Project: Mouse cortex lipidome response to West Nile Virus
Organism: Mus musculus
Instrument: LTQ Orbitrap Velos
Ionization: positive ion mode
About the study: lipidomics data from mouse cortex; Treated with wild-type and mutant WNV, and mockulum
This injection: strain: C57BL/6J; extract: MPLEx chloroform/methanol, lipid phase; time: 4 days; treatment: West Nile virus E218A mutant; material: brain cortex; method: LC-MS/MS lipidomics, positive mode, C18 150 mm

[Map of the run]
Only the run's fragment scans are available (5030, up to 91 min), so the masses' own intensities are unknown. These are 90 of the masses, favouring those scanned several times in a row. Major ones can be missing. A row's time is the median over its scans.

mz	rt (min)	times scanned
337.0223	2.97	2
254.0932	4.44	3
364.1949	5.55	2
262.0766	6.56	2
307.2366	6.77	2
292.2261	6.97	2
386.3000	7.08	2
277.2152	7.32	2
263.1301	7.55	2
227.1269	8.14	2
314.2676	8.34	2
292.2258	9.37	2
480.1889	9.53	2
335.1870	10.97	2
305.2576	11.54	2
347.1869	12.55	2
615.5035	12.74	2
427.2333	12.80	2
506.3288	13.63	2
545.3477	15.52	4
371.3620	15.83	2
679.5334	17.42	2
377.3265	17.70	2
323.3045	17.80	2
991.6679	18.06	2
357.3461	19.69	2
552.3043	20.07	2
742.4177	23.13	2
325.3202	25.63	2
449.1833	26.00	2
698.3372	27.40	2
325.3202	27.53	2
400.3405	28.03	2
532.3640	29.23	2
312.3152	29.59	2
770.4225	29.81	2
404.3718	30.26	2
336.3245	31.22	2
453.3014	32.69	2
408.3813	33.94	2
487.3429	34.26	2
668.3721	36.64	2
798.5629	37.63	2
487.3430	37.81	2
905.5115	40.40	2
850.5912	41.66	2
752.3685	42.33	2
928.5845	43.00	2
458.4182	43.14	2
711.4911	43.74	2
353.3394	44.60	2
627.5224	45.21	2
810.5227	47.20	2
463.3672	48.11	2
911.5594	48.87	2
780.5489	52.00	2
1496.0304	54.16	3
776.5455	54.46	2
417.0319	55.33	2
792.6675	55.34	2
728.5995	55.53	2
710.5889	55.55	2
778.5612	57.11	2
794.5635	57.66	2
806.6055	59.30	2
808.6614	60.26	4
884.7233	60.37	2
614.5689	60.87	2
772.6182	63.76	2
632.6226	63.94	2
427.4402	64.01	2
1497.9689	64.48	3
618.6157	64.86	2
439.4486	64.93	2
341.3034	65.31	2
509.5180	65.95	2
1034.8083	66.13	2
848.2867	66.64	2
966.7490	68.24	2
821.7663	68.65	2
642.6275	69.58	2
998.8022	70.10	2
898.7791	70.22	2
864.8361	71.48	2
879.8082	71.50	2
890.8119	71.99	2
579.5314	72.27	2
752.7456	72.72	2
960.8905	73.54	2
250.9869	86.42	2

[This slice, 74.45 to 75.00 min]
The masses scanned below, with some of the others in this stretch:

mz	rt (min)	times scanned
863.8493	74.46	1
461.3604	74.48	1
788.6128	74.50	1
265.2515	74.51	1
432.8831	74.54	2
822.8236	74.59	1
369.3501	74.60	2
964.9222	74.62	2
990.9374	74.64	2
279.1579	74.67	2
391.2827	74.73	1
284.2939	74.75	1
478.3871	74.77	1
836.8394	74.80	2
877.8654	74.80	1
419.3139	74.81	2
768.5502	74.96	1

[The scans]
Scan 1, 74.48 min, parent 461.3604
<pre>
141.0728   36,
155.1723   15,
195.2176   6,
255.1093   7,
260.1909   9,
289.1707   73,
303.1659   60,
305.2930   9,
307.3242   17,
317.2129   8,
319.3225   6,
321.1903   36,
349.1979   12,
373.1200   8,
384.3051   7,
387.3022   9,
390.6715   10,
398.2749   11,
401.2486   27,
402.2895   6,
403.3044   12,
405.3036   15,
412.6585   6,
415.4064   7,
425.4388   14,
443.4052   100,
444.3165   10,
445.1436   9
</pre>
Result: Composition C29H49O4+; not identified further. This scan alone may not settle the call. Some main peaks are unassigned, so the spectrum may be mixed.

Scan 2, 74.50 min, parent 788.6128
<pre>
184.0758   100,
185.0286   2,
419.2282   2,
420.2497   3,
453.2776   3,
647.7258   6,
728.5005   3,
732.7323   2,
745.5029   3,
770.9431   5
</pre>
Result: Likely formula C44H86NO8P ([M+H]+, ion C44H87NO8P+). Class: Glycerophospholipids.
Fragment ions:
184.0758: C12H10NO+

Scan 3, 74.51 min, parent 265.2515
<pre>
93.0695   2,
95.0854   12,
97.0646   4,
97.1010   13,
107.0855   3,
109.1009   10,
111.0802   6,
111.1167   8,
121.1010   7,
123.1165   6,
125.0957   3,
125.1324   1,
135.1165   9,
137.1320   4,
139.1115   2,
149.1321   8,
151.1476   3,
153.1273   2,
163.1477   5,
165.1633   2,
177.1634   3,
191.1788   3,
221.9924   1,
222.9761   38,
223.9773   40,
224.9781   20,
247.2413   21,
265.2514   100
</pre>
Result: Composition C18H33O+; not identified further.
Fragment ions:
265.2514: C18H33O+ precursor
247.2413: C18H31+ loss of H2O
191.1788: C14H23+ loss of C4H10O
177.1634: C13H21+ loss of C5H12O
165.1633: C12H21+
163.1477: C12H19+
153.1273: C10H17O+
151.1476: C11H19+
149.1321: C11H17+
139.1115: C9H15O+
137.1320: C10H17+
135.1165: C10H15+
125.0957: C8H13O+
123.1165: C9H15+
121.1010: C9H13+
111.1167: C8H15+
111.0802: C7H11O+
109.1009: C8H13+
107.0855: C8H11+
97.1010: C7H13+
97.0646: C6H9O+
95.0854: C7H11+
93.0695: C7H9+

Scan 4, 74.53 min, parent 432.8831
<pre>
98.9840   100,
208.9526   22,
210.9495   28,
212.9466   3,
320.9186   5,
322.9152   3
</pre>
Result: Likely inorganic or metal-containing ion.

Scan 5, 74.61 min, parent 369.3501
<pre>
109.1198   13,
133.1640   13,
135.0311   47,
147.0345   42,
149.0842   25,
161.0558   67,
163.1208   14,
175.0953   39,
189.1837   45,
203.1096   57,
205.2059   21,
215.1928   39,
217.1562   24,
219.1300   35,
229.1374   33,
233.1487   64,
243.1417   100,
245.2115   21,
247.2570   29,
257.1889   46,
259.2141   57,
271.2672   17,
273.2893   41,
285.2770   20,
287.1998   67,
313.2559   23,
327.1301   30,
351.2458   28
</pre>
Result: Composition C27H45+; not identified further. This scan alone may not settle the call. Some main peaks are unassigned, so the spectrum may be mixed.

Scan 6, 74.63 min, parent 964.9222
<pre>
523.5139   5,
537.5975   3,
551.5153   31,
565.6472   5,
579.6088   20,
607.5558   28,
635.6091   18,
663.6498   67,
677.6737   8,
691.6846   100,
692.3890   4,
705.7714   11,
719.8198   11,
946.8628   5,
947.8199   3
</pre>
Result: Composition C61H122NO6+; not identified further.
Fragment ions:
579.6088: C39H79O2+

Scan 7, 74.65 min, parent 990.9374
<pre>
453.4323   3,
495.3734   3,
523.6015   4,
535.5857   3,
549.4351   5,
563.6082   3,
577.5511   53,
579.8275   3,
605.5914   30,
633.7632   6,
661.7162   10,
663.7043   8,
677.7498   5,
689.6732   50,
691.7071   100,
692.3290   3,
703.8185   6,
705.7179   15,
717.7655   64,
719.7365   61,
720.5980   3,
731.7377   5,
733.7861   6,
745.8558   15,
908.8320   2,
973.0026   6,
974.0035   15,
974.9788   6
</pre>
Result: Tentative composition C63H124NO6+.

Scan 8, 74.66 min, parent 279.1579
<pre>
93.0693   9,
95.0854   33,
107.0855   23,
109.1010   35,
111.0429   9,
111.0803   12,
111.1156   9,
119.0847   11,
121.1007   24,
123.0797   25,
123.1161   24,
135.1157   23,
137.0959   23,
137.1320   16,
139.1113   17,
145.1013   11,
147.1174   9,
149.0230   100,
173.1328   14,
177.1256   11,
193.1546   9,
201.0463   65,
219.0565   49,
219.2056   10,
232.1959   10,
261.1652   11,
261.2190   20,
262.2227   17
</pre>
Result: Likely formula C16H22O4 ([M+H]+, ion C16H23O4+).
Fragment ions:
173.1328: C13H17+
149.0230: C8H5O3+
147.1174: C11H15+
145.1013: C11H13+
139.1113: C9H15O+
137.1320: C10H17+
137.0959: C9H13O+
135.1157: C10H15+
123.1161: C9H15+
123.0797: C8H11O+
121.1007: C9H13+
119.0847: C9H11+
111.0803: C7H11O+
111.0429: C6H7O2+
109.1010: C8H13+
107.0855: C8H11+
95.0854: C7H11+
93.0693: C7H9+

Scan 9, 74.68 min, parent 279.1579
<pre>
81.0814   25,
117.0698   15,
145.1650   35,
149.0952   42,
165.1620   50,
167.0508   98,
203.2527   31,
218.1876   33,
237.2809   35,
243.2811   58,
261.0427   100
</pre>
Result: Composition C16H23O4+; not identified further. This scan alone may not settle the call.

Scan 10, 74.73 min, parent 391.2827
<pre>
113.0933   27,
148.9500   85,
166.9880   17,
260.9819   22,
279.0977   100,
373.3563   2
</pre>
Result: Tentative composition C24H39O4+. This scan alone may not settle the call. Some main peaks are unassigned, so the spectrum may be mixed.

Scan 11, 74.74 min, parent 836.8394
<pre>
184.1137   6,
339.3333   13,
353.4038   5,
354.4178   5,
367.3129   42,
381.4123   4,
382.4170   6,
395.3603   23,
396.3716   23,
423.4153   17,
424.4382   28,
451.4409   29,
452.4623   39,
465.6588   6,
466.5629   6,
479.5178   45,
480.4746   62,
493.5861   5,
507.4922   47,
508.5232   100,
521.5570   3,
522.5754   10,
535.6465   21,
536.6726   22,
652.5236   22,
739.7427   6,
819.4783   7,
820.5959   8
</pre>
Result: Tentative composition C54H110NO4+. This scan alone may not settle the call.

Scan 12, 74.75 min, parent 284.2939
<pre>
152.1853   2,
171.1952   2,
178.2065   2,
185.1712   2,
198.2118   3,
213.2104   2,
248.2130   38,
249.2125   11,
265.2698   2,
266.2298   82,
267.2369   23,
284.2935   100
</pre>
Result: Tentative composition C18H38NO+. Some main peaks are unassigned, so the spectrum may be mixed.

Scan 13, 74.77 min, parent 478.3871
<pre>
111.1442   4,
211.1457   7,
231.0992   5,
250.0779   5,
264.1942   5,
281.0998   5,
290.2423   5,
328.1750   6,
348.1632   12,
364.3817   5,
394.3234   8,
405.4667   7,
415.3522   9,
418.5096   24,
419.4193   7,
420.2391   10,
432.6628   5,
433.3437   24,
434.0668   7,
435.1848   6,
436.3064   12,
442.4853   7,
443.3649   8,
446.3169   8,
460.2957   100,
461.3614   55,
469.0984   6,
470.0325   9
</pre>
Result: Tentative composition C29H52NO4+.

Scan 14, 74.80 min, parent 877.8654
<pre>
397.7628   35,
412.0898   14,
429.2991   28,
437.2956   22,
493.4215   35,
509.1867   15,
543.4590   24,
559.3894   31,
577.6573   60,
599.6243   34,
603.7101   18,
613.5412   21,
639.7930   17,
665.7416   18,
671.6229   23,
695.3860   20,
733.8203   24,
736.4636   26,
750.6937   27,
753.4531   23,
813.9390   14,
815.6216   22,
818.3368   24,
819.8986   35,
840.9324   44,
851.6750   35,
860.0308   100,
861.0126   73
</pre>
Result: Tentative composition C56H113N2O4+. This ion alone may not settle the call.

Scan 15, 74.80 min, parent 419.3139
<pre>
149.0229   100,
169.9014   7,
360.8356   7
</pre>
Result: Likely formula C26H42O4 ([M+H]+, ion C26H43O4+).
Candidates for C26H42O4 [M+H]+, with the chance of each:
Diisononyl phthalate, CC(C)CCCCCCOC(=O)c1ccccc1C(=O)OCCCCCCC(C)C: 0.27
Octyl decyl phthalate, CCCCCCCCCCOC(=O)c1ccccc1C(=O)OCCCCCCCC: 0.04
Dinonyl phthalate, CCCCCCCCCOC(=O)c1ccccc1C(=O)OCCCCCCCCC: 0.03
none of these: 0.66
Fragment ions:
149.0229: C8H5O3+

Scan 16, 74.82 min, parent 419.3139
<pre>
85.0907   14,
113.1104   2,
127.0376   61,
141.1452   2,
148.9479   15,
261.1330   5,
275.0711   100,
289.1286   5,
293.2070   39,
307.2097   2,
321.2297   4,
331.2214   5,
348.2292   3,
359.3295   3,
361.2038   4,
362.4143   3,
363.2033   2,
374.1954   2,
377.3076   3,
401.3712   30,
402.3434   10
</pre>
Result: Composition C26H43O4+; not identified further. This scan alone may not settle the call. Some main peaks are unassigned, so the spectrum may be mixed.

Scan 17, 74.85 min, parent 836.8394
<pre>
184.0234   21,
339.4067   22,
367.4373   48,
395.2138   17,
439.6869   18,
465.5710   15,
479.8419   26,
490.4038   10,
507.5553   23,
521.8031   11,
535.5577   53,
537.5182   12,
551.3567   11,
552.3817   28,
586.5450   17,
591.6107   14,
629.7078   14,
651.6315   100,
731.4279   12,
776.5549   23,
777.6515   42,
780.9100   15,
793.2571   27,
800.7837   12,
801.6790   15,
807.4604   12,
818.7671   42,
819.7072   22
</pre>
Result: Tentative composition C54H110NO4+. This scan alone may not settle the call.

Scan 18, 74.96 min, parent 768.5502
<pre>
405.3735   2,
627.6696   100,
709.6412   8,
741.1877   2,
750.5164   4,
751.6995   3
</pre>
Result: Tentative composition C43H79NO8P+. Some main peaks are unassigned, so the spectrum may be mixed.

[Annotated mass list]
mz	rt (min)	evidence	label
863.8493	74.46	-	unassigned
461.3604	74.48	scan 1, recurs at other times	probably C29H49O4+ (the spectrum may be mixed) (perhaps background, or a peak's tail)
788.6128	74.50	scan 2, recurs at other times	probably C44H86NO8P [M+H]+ (perhaps background, or a peak's tail)
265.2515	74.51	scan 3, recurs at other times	C18H33O+ (perhaps background, or a peak's tail)
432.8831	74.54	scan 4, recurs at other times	probably an inorganic or metal-containing ion (perhaps background, or a peak's tail)
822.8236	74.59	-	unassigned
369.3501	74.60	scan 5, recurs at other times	probably C27H45+ (the spectrum may be mixed) (perhaps background, or a peak's tail)
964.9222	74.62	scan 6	C61H122NO6+
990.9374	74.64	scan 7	tentatively C63H124NO6+
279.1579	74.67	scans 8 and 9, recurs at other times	probably C16H22O4 [M+H]+ (perhaps background, or a peak's tail)
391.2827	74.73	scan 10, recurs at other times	tentatively C24H39O4+ (the spectrum may be mixed) (perhaps background, or a peak's tail)
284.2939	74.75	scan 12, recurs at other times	tentatively C18H38NO+ (the spectrum may be mixed) (perhaps background, or a peak's tail)
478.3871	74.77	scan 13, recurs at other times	tentatively C29H52NO4+ (perhaps background, or a peak's tail)
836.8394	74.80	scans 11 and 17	tentatively C54H110NO4+
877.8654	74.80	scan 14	tentatively C56H113N2O4+
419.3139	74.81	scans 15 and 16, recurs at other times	probably C26H42O4 [M+H]+ (perhaps background, or a peak's tail)
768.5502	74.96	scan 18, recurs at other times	tentatively C43H79NO8P+ (the spectrum may be mixed) (perhaps background, or a peak's tail)